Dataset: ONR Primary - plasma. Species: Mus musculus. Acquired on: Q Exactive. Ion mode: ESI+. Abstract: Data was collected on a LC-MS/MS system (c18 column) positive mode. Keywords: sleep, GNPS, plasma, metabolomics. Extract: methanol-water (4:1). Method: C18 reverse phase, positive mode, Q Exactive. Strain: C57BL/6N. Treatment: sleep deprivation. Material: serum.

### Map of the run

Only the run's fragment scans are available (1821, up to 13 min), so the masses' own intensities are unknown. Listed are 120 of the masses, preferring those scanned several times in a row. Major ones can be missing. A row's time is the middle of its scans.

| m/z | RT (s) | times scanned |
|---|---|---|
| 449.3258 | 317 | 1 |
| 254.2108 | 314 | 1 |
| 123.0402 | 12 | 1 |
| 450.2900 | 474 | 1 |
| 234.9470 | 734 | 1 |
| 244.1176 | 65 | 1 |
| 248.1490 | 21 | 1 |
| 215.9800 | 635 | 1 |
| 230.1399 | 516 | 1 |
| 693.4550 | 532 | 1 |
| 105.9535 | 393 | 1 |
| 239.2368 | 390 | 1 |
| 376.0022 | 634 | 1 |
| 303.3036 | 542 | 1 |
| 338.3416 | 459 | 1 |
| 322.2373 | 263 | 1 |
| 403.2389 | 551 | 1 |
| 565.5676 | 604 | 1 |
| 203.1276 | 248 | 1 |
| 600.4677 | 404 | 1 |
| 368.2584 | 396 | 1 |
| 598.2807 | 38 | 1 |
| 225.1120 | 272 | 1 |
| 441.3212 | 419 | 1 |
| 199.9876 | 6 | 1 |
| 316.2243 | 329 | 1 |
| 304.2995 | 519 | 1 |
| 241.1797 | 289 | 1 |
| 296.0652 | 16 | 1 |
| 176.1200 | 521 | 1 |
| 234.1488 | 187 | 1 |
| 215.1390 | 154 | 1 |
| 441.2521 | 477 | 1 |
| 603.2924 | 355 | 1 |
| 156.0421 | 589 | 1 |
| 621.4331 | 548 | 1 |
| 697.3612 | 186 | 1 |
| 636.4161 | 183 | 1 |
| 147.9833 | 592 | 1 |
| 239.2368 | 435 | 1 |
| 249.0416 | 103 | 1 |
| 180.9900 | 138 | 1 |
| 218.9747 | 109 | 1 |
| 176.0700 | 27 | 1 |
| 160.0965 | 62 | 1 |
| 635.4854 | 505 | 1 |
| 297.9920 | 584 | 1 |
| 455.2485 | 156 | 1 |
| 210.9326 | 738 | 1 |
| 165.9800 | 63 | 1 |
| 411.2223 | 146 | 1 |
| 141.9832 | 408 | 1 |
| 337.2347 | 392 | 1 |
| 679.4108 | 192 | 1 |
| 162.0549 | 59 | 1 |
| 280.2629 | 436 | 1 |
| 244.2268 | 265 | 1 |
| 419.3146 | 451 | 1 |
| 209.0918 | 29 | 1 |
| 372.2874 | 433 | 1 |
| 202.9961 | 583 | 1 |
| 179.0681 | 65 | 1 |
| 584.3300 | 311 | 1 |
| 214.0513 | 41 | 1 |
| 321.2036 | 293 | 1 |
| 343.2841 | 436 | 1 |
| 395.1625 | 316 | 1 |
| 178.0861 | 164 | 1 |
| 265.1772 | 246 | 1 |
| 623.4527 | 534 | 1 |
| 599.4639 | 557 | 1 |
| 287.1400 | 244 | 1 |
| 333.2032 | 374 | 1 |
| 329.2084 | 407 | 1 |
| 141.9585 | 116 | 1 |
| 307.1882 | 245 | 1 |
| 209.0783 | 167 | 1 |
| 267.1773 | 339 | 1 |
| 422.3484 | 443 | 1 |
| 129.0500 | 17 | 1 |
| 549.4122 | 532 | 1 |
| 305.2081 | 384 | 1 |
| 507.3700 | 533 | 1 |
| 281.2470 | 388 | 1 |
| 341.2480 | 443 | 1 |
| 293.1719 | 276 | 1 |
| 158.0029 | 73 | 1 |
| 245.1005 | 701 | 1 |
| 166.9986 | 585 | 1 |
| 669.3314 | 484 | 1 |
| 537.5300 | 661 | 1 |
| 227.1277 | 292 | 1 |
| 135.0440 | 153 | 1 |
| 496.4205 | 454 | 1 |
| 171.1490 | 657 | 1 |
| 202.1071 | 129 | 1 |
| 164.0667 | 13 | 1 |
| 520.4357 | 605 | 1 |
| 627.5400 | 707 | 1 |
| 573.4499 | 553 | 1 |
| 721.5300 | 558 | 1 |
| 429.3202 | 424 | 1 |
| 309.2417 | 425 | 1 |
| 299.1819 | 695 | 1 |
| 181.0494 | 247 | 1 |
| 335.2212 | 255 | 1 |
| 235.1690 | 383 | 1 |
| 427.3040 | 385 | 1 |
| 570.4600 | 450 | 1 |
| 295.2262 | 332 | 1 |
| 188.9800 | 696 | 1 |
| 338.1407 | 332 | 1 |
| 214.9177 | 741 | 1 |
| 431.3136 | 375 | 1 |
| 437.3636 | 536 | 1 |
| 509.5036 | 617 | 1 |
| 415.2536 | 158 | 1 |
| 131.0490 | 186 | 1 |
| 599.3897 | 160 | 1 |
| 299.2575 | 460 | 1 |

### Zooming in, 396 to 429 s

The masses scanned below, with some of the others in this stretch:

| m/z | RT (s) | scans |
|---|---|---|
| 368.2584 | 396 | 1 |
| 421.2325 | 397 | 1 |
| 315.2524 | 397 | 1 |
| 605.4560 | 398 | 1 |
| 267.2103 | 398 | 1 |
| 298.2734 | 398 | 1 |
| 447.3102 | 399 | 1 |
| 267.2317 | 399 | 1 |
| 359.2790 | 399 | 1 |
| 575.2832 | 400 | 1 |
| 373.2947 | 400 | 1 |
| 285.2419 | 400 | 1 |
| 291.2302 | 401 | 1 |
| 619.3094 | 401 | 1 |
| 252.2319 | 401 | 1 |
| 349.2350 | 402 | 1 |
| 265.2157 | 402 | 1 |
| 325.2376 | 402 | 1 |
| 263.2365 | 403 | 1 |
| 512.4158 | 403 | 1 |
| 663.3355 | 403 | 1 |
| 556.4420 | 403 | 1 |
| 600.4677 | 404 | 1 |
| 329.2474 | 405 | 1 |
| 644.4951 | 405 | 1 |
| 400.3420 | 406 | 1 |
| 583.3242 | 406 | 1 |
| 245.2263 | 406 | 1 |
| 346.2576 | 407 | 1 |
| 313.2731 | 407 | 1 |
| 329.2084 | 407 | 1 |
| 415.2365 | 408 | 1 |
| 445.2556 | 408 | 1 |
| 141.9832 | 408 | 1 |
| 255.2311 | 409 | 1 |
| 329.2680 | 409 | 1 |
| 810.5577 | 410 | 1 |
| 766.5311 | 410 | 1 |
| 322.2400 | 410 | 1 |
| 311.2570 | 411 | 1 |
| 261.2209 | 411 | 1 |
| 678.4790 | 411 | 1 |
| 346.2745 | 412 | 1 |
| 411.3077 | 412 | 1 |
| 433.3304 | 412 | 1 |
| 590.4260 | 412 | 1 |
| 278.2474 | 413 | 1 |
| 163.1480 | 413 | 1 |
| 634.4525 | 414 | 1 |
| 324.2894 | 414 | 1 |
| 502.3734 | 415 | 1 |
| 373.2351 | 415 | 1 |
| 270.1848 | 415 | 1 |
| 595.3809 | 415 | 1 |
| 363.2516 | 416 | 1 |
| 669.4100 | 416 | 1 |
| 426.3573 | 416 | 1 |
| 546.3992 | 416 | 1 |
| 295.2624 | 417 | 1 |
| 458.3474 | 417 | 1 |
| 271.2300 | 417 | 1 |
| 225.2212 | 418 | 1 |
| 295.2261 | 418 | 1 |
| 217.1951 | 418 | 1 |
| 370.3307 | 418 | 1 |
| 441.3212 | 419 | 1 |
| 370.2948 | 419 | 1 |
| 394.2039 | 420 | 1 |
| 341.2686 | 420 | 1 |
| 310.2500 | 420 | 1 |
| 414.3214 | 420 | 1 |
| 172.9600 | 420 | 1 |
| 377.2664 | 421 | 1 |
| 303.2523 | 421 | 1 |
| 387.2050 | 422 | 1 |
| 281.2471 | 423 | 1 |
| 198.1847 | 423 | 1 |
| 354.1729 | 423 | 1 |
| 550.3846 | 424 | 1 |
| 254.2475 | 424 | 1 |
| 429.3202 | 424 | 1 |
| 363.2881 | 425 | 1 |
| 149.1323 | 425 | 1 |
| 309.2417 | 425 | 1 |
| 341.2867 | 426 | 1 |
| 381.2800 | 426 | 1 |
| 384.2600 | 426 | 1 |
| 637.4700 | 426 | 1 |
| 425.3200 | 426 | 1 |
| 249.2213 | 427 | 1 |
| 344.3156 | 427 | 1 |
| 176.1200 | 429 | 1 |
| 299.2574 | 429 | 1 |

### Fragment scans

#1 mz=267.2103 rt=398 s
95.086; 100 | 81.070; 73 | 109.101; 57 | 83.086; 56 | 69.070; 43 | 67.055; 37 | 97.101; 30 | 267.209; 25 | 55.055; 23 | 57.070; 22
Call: Ion formula C20H27+; adduct and structure open.
Fragment ions: 267.209 = precursor; 109.101 = C8H13+; 97.101 = C7H13+; 95.086 = C7H11+; 83.086 = C6H11+; 81.070 = C6H9+; 69.070 = C5H9+; 67.055 = C5H7+; 57.070 = C4H9+; 55.055 = C4H7+

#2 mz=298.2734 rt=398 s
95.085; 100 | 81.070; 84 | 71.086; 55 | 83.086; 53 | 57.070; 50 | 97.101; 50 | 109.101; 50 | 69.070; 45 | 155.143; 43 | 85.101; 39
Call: Ion formula C18H36NO2+; adduct and structure open.
Fragment ions: 155.143 = C10H19O+; 109.101 = C8H13+; 97.101 = C7H13+; 95.085 = C7H11+; 85.101 = C6H13+; 83.086 = C6H11+; 81.070 = C6H9+; 71.086 = C5H11+; 69.070 = C5H9+; 57.070 = C4H9+

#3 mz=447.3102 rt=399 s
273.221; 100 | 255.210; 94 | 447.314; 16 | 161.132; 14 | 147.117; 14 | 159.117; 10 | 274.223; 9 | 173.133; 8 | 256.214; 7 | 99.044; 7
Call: Ion formula C27H43O5+; adduct and structure open. Class: Steroids and steroid derivatives.
Fragment ions: 447.314 = precursor; 273.221 = C19H29O+; 255.210 = C19H27+; 173.133 = C13H17+; 161.132 = C12H17+; 159.117 = C12H15+; 147.117 = C11H15+; 99.044 = C5H7O2+

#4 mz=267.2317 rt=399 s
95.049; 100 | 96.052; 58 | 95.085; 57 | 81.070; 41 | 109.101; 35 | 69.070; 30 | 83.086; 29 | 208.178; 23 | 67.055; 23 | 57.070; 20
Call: Ion formula C17H31O2+; adduct and structure open.
Fragment ions: 109.101 = C8H13+; 95.085 = C7H11+; 95.049 = C6H7O+; 83.086 = C6H11+; 81.070 = C6H9+; 69.070 = C5H9+; 67.055 = C5H7+; 57.070 = C4H9+

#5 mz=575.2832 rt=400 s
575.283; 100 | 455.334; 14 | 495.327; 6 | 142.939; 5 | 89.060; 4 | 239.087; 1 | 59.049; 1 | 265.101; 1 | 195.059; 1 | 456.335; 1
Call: Mass differences fit SO3 to 495.327. Small ions: 89.060 C4H9O2+, 59.049 C3H7O+. Commonly read as 89.060 (polyethylene glycol unit), though other structures fit. No confident formula. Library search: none.

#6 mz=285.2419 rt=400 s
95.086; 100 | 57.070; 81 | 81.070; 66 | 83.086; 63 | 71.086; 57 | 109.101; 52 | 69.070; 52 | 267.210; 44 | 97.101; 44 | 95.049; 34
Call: Ion formula C17H33O3+; adduct and structure open.
Fragment ions: 109.101 = C8H13+; 97.101 = C7H13+; 95.086 = C7H11+; 95.049 = C6H7O+; 83.086 = C6H11+; 81.070 = C6H9+; 71.086 = C5H11+; 69.070 = C5H9+; 57.070 = C4H9+

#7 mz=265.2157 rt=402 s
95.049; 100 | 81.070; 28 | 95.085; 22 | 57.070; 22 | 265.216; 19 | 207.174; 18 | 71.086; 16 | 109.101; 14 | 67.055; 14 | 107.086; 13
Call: Ion formula C17H29O2+; adduct and structure open.
Fragment ions: 265.216 = precursor; 207.174 = C14H23O+ loss of C3H6O; 109.101 = C8H13+; 107.086 = C8H11+; 95.085 = C7H11+; 95.049 = C6H7O+; 81.070 = C6H9+; 71.086 = C5H11+; 67.055 = C5H7+; 57.070 = C4H9+

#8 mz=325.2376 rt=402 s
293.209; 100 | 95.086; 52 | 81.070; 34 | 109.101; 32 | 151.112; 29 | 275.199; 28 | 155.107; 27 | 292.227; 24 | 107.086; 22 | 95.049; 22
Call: Ion formula C19H33O4+; adduct and structure open.
Fragment ions: 155.107 = C9H15O2+; 151.112 = C10H15O+; 109.101 = C8H13+; 107.086 = C8H11+; 95.086 = C7H11+; 95.049 = C6H7O+; 81.070 = C6H9+

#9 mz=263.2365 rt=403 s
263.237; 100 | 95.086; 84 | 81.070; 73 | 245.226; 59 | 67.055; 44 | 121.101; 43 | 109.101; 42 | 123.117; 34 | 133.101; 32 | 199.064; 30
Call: Ion formula C18H31O+; adduct and structure open. Class: Fatty Acyls.
Fragment ions: 263.237 = precursor; 245.226 = C18H29+ loss of H2O; 133.101 = C10H13+; 123.117 = C9H15+; 121.101 = C9H13+; 109.101 = C8H13+; 95.086 = C7H11+; 81.070 = C6H9+; 67.055 = C5H7+

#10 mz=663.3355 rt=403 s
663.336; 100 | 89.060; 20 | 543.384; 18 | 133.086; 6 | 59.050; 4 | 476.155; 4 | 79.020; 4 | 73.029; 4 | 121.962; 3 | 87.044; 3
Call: Small ions: 133.086 C6H13O3+, 89.060 C4H9O2+, 87.044 C4H7O2+, 73.029 C3H5O2+, 59.050 C3H7O+. Commonly read as 133.086 (polyethylene glycol unit), 89.060 (polyethylene glycol unit), though other structures fit. No confident formula. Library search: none.

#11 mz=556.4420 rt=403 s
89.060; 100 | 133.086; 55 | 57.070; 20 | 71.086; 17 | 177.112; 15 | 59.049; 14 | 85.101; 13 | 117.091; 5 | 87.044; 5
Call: [M+NH4]+ of C28H58O9; probably Octaethylene glycol monododecyl ether, CCCCCCCCCCCCOCCOCCOCCOCCOCCOCCOCCOCCO or a near isomer. Class: Organooxygen compounds.
Fragment ions: 177.112 = C8H17O4+; 133.086 = C6H13O3+; 117.091 = C6H13O2+; 89.060 = C4H9O2+; 87.044 = C4H7O2+; 85.101 = C6H13+; 71.086 = C5H11+; 59.049 = C3H7O+; 57.070 = C4H9+

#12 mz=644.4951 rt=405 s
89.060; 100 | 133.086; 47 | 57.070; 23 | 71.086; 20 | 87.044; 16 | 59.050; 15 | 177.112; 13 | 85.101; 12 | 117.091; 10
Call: Tentatively CCCCCCCCCCCCOCCOCCOCCOCCOCCOCCOCCOCCOCCOCCO or a related isomer (C32H66O11, [M+NH4]+). Class: Organooxygen compounds.
Fragment ions: 177.112 = C8H17O4+; 133.086 = C6H13O3+; 117.091 = C6H13O2+; 89.060 = C4H9O2+; 87.044 = C4H7O2+; 85.101 = C6H13+; 71.086 = C5H11+; 59.050 = C3H7O+; 57.070 = C4H9+

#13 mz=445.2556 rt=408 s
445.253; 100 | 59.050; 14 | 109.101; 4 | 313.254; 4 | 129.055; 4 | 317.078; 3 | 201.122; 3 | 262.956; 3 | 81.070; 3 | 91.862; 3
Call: Tentative composition C24H38NaO6+. Another ion of the same compound would help confirm this.
Fragment ions: 445.253 = precursor; 313.254 = C22H33O+; 129.055 = C6H9O3+; 109.101 = C8H13+; 81.070 = C6H9+; 59.050 = C3H7O+

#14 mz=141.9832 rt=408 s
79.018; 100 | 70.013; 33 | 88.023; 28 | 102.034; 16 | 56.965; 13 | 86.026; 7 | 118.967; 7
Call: Small ions: 79.018 C5H3O+. No confident formula. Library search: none.

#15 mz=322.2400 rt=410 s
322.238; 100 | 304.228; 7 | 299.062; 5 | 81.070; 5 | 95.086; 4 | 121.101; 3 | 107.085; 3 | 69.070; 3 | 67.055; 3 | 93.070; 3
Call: Small ions: 121.101 C9H13+, 107.085 C8H11+, 95.086 C7H11+, 93.070 C7H9+, 81.070 C6H9+, 69.070 C5H9+, 67.055 C5H7+. No confident formula. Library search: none.

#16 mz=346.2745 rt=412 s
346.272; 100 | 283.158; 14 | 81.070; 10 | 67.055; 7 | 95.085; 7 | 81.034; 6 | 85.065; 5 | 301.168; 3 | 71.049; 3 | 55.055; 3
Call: Small ions: 95.085 C7H11+, 85.065 C5H9O+, 81.070 C6H9+, 81.034 C5H5O+, 71.049 C4H7O+, 67.055 C5H7+, 55.055 C4H7+. No confident formula. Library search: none.

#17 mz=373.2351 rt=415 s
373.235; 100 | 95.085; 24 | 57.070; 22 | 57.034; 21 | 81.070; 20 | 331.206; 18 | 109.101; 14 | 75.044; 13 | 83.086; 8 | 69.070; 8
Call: Small ions: 109.101 C8H13+, 95.085 C7H11+, 83.086 C6H11+, 81.070 C6H9+, 75.044 C3H7O2+, 69.070 C5H9+, 57.070 C4H9+, 57.034 C3H5O+. Ranked ion formulas (unconfirmed): C21H34NaO4+, score 0.09. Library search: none.

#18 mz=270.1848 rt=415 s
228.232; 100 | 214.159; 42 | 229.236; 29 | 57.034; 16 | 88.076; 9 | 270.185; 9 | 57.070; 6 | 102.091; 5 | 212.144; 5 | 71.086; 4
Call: Ion formula C18H24NO+; adduct and structure open. This scan alone may not settle the call. Some main peaks are unassigned, so the spectrum may be mixed.

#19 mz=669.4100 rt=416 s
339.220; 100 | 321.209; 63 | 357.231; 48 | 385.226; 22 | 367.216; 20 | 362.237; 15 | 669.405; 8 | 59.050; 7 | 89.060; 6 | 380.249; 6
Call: Small ions: 89.060 C4H9O2+, 59.050 C3H7O+. No confident formula. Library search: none.

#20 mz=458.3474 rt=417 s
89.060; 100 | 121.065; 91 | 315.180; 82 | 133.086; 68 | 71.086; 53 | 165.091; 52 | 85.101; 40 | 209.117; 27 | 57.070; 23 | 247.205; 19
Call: Ion C25H48NO6+, likely [M+NH4]+ of C25H44O6; structure open. Class: Benzene and substituted derivatives.
Possible structures for C25H44O6 [M+NH4]+ (probability): CCCCCCC(C)(C)c1ccc(OCCOCCOCCOCCOCCO)cc1 0.28; CCCCCCCCCc1ccc(OCCOCCOCCOCCOCCO)cc1 0.14; other 0.58
Fragment ions: 315.180 = C16H27O6+; 247.205 = C17H27O+; 209.117 = C12H17O3+; 165.091 = C10H13O2+; 121.065 = C8H9O+; 85.101 = C6H13+; 71.086 = C5H11+; 57.070 = C4H9+

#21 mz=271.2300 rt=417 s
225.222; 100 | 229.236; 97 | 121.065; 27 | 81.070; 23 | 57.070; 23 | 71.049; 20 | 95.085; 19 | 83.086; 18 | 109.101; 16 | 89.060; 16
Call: Small ions: 71.049 C4H7O+, 57.070 C4H9+. No confident formula. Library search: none.

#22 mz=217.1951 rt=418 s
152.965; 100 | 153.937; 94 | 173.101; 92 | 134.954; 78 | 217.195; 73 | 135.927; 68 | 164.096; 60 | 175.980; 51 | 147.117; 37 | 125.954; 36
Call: Tentative composition C16H25+. This scan alone may not settle the call. Some main peaks are unassigned, so the spectrum may be mixed.

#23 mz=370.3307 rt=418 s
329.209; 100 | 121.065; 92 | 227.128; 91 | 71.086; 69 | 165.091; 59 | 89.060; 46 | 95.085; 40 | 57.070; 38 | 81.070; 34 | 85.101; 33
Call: Ion C22H44NO3+, likely [M+NH4]+ of C22H40O3; structure open.
Fragment ions: 165.091 = C10H13O2+; 121.065 = C8H9O+; 95.085 = C7H11+; 85.101 = C6H13+; 81.070 = C6H9+; 71.086 = C5H11+; 57.070 = C4H9+

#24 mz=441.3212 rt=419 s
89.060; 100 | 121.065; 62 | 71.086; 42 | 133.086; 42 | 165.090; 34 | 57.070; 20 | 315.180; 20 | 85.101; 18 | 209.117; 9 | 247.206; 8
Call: Appears at about the same time as scan 20, and the two masses fit one molecule, C25H44O6, as [M+NH4]+ there and [M+H]+ here. Tentatively CCCCCCCCCc1ccc(OCCOCCOCCOCCOCCO)cc1 or a related isomer (C25H44O6, [M+H]+).
Possible structures for C25H44O6 [M+H]+ (probability): CCCCCCCCCc1ccc(OCCOCCOCCOCCOCCO)cc1 0.28; CCCCCCC(C)(C)c1ccc(OCCOCCOCCOCCOCCO)cc1 0.14; other 0.58
Fragment ions: 315.180 = C16H27O6+; 247.206 = C17H27O+; 209.117 = C12H17O3+; 165.090 = C10H13O2+; 121.065 = C8H9O+; 85.101 = C6H13+; 71.086 = C5H11+; 57.070 = C4H9+

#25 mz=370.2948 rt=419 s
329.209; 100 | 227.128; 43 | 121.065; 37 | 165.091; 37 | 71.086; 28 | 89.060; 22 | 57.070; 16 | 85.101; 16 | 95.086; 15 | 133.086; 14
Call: Ion C21H40NO4+, likely [M+NH4]+ of C21H36O4; structure open.
Fragment ions: 227.128 = C12H19O4+; 165.091 = C10H13O2+; 121.065 = C8H9O+; 95.086 = C7H11+; 85.101 = C6H13+; 71.086 = C5H11+; 57.070 = C4H9+

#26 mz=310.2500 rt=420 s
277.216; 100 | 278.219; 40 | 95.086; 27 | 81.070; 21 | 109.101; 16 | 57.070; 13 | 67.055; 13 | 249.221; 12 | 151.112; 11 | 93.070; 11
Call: Small ions: 151.112 C10H15O+, 109.101 C8H13+, 95.086 C7H11+, 93.070 C7H9+, 81.070 C6H9+, 67.055 C5H7+, 57.070 C4H9+. No confident formula. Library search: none.

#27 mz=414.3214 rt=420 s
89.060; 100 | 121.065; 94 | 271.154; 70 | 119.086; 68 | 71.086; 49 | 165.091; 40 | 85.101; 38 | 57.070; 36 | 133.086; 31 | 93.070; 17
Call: Tentatively nonoxynol 4, CCCCCCCCCc1ccc(OCCOCCOCCOCCO)cc1 or a related isomer (C23H40O5, [M+NH4]+).
Fragment ions: 271.154 = C14H23O5+; 165.091 = C10H13O2+; 121.065 = C8H9O+; 119.086 = C9H11+; 93.070 = C7H9+; 85.101 = C6H13+; 71.086 = C5H11+; 57.070 = C4H9+

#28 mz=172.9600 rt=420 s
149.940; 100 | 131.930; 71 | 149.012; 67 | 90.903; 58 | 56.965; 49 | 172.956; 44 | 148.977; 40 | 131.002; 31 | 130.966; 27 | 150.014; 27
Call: Reads as inorganic or metal-containing ion.

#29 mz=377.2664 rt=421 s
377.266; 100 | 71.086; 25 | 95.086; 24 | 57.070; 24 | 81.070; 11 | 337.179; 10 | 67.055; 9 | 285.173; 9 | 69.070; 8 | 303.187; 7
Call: Tentative composition C21H38NaO4+. This spectrum alone may not be enough to confirm it.
Fragment ions: 377.266 = precursor; 95.086 = C7H11+; 81.070 = C6H9+; 71.086 = C5H11+; 69.070 = C5H9+; 67.055 = C5H7+; 57.070 = C4H9+

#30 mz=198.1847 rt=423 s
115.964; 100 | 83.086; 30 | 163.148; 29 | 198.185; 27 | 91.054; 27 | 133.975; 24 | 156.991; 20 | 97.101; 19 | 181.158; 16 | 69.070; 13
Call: Ion formula C12H24NO+; adduct and structure open.
Fragment ions: 198.185 = precursor; 181.158 = C12H21O+ loss of NH3; 163.148 = C12H19+ loss of H2O + NH3; 97.101 = C7H13+; 91.054 = C7H7+; 83.086 = C6H11+; 69.070 = C5H9+

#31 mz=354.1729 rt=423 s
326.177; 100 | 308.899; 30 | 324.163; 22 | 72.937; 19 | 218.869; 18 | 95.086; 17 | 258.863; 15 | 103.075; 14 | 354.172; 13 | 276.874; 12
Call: Tentative composition C18H28NO4S+. This spectrum alone may not be enough to confirm it.
Fragment ions: 354.172 = precursor; 326.177 = C17H28NO3S+ loss of CO; 324.163 = C17H26NO3S+ loss of CH2O; 103.075 = C5H11O2+; 95.086 = C7H11+

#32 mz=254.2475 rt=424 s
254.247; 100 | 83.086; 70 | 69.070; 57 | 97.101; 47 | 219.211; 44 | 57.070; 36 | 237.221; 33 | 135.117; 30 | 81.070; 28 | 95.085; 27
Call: Ion C16H32NO+, likely [M+H]+ of C16H31NO; structure open. Class: Fatty Acyls.
Fragment ions: 254.247 = precursor; 237.221 = C16H29O+ loss of NH3; 219.211 = C16H27+ loss of H2O + NH3; 135.117 = C10H15+; 97.101 = C7H13+; 95.085 = C7H11+; 83.086 = C6H11+; 81.070 = C6H9+; 69.070 = C5H9+; 57.070 = C4H9+

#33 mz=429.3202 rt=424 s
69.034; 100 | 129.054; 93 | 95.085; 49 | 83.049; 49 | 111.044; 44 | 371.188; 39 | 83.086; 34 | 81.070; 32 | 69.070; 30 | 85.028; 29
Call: Tentatively Sorbitan monooleate, CCCCCCCCC=CCCCCCCCC(=O)OCC(O)C1OCC(O)C1O or a related isomer (C24H44O6, [M+H]+). Class: Fatty Acyls.
Possible structures for C24H44O6 [M+H]+ (probability): Sorbitan monooleate, CCCCCCCCC=CCCCCCCCC(=O)OCC(O)C1OCC(O)C1O 0.49; CCCCCCCCC=CCCCCCCCC(=O)OC(CO)C1OCC(O)C1O 0.05; other 0.46
Fragment ions: 129.054 = C6H9O3+; 111.044 = C6H7O2+; 95.085 = C7H11+; 85.028 = C4H5O2+; 83.086 = C6H11+; 83.049 = C5H7O+; 81.070 = C6H9+; 69.070 = C5H9+; 69.034 = C4H5O+

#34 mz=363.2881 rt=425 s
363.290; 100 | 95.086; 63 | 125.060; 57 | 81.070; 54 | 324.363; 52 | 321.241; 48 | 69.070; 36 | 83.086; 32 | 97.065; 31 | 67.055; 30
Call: Tentative composition C23H39O3+.
Fragment ions: 363.290 = precursor; 125.060 = C7H9O2+; 97.065 = C6H9O+; 95.086 = C7H11+; 83.086 = C6H11+; 81.070 = C6H9+; 69.070 = C5H9+; 67.055 = C5H7+

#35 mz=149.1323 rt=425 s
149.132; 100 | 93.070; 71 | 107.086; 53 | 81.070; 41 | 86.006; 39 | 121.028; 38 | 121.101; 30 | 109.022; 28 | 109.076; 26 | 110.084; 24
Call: Ion formula C11H17+; adduct and structure open.

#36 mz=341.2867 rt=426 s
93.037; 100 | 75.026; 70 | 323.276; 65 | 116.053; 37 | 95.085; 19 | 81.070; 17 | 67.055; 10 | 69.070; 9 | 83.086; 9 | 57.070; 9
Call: Mass differences fit H2O to 323.276. Small ions: 95.085 C7H11+, 83.086 C6H11+, 81.070 C6H9+, 69.070 C5H9+, 67.055 C5H7+, 57.070 C4H9+. Ranked ion formulas (unconfirmed): C21H41OS+, score 0.38. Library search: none.

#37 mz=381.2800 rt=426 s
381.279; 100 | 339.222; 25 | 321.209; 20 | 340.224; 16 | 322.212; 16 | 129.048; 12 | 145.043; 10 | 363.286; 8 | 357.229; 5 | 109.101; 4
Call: Small ions: 109.101 C8H13+. No confident formula. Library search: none.

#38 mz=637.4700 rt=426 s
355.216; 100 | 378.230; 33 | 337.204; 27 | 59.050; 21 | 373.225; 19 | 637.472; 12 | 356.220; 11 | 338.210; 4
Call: Small ions: 59.050 C3H7O+. Ranked ion formulas (unconfirmed): C36H66N2O5P+, score 0.18. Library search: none.

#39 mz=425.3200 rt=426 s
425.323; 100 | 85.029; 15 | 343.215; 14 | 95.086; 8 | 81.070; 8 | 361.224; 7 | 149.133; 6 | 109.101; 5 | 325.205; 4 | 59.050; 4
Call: Small ions: 149.133 C11H17+, 109.101 C8H13+, 95.086 C7H11+, 85.029 C4H5O2+, 81.070 C6H9+, 59.050 C3H7O+. No confident formula. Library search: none.

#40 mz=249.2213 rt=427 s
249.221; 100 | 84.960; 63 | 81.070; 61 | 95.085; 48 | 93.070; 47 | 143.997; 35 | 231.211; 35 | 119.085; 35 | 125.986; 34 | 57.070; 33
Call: Ion formula C17H29O+; adduct and structure open.
Fragment ions: 249.221 = precursor; 231.211 = C17H27+ loss of H2O; 119.085 = C9H11+; 95.085 = C7H11+; 93.070 = C7H9+; 81.070 = C6H9+; 57.070 = C4H9+

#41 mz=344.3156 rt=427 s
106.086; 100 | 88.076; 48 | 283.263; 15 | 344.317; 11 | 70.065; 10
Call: [M+H]+ of C20H41NO3; probably N,N-bis(2-hydroxyethyl)hexadecanamide, CCCCCCCCCCCCCCCC(=O)N(CCO)CCO or a near isomer. Class: Fatty Acyls.
Fragment ions: 344.317 = precursor; 283.263 = C18H35O2+ loss of C2H7NO; 106.086 = C4H12NO2+; 88.076 = C4H10NO+; 70.065 = C4H8N+

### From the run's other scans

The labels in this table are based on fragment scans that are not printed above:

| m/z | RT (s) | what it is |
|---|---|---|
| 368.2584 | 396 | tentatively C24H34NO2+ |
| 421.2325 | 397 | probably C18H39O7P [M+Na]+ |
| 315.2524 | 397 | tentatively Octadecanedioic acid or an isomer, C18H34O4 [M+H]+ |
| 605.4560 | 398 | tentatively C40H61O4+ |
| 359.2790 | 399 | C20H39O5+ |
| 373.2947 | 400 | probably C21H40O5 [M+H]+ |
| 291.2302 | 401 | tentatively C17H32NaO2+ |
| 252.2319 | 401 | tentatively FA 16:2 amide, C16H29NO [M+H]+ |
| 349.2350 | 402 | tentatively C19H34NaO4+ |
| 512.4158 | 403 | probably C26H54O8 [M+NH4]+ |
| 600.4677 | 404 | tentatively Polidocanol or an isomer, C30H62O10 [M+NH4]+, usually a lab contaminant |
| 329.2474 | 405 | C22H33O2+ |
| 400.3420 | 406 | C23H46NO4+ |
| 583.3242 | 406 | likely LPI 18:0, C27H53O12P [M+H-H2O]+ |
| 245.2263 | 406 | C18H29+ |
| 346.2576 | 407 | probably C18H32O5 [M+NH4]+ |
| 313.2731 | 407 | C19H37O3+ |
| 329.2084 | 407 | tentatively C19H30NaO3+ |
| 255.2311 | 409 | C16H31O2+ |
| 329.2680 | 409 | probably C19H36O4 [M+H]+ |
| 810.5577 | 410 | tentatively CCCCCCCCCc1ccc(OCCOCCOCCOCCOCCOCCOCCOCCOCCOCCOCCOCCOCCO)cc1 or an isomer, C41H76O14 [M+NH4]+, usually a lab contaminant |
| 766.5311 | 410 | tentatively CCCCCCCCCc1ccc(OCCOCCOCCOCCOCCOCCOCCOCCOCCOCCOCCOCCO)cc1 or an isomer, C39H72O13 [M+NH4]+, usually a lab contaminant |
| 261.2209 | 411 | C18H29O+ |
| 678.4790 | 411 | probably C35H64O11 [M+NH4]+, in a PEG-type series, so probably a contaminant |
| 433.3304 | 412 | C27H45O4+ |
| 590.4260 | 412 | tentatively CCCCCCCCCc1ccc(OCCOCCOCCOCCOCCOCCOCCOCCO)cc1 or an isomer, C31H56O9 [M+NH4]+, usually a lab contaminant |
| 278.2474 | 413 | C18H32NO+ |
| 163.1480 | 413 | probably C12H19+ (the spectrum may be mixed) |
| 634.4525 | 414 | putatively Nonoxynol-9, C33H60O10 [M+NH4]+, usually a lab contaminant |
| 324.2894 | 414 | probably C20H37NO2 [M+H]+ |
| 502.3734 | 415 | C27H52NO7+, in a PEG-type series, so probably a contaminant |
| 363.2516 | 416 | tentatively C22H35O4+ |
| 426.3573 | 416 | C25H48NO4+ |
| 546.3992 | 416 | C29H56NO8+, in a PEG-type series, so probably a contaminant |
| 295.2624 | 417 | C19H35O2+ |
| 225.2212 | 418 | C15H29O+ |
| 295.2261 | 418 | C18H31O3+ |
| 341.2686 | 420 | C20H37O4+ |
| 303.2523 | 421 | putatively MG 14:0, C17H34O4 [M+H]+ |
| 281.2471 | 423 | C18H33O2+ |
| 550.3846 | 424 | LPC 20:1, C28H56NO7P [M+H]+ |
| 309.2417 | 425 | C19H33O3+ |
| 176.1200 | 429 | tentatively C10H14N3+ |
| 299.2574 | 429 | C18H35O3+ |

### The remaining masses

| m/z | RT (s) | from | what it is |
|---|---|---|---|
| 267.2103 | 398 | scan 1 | C20H27+ |
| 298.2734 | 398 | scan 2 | C18H36NO2+ |
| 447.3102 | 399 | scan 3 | C27H43O5+ |
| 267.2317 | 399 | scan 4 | C17H31O2+ |
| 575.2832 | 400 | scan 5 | unlabelled |
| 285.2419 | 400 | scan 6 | C17H33O3+ |
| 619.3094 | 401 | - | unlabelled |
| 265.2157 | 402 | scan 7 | C17H29O2+ |
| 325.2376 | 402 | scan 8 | C19H33O4+ |
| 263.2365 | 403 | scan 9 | C18H31O+ |
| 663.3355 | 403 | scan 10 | unlabelled |
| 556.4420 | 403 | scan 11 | likely Octaethylene glycol monododecyl ether or an isomer, C28H58O9 [M+NH4]+, usually a lab contaminant |
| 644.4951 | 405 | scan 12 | tentatively CCCCCCCCCCCCOCCOCCOCCOCCOCCOCCOCCOCCOCCOCCO or an isomer, C32H66O11 [M+NH4]+, usually a lab contaminant |
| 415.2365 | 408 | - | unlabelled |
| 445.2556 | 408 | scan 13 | tentatively C24H38NaO6+ |
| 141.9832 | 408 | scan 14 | unlabelled |
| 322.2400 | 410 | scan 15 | unlabelled |
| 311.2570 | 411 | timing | probably [M+H-H2O]+ of the molecule that gives 329.2680 (C19H36O4) |
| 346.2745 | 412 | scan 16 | unlabelled |
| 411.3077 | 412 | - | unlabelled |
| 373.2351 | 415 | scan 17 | unlabelled |
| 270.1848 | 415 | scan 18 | probably C18H24NO+ (the spectrum may be mixed) |
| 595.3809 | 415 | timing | probably [M+Na]+ of the molecule that gives 590.4260 (tentatively CCCCCCCCCc1ccc(OCCOCCOCCOCCOCCOCCOCCOCCO)cc1 or an isomer), usually a lab contaminant |
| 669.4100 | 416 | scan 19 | unlabelled |
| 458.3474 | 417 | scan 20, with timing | probably [M+NH4]+ of the molecule that gives 441.3212 (tentatively CCCCCCCCCc1ccc(OCCOCCOCCOCCOCCO)cc1 or an isomer), usually a lab contaminant |
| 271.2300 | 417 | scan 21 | unlabelled |
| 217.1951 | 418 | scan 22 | tentatively C16H25+ (the spectrum may be mixed) |
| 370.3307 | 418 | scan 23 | probably C22H40O3 [M+NH4]+ |
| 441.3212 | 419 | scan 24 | tentatively CCCCCCCCCc1ccc(OCCOCCOCCOCCOCCO)cc1 or an isomer, C25H44O6 [M+H]+, usually a lab contaminant |
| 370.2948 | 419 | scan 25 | probably C21H36O4 [M+NH4]+, in a PEG-type series, so probably a contaminant |
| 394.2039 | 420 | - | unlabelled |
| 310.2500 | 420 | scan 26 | unlabelled |
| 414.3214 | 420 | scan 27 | tentatively nonoxynol 4 or an isomer, C23H40O5 [M+NH4]+, usually a lab contaminant |
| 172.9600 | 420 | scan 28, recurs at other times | probably an inorganic or metal-containing ion (perhaps background, or a peak's tail) |
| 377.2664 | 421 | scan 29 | tentatively C21H38NaO4+ |
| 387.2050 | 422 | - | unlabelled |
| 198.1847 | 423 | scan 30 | C12H24NO+ |
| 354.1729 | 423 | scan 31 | tentatively C18H28NO4S+ |
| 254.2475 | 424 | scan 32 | probably C16H31NO [M+H]+ |
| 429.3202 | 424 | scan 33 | tentatively Sorbitan monooleate or an isomer, C24H44O6 [M+H]+, usually a lab contaminant |
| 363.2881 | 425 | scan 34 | tentatively C23H39O3+ |
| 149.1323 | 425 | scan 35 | probably C11H17+ |
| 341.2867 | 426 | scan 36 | unlabelled |
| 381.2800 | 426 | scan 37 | unlabelled |
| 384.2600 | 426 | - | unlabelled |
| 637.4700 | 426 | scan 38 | unlabelled |
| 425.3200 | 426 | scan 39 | unlabelled |
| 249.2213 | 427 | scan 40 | C17H29O+ |
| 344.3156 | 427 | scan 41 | likely N,N-bis(2-hydroxyethyl)hexadecanamide or an isomer, C20H41NO3 [M+H]+, usually a lab contaminant |

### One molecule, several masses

- At 409 s, 2 masses probably come from one molecule, C19H36O4: 329.2680 [M+H]+ and 311.2570 [M+H-H2O]+.
- At 412 s, 2 masses probably come from one molecule, tentatively CCCCCCCCCc1ccc(OCCOCCOCCOCCOCCOCCOCCOCCO)cc1 or an isomer (C31H56O9), usually a lab contaminant: 590.4260 [M+NH4]+ and 595.3809 [M+Na]+.
- At 419 s, 2 masses probably come from one molecule, tentatively CCCCCCCCCc1ccc(OCCOCCOCCOCCOCCO)cc1 or an isomer (C25H44O6), usually a lab contaminant: 441.3212 [M+H]+ and 458.3474 [M+NH4]+.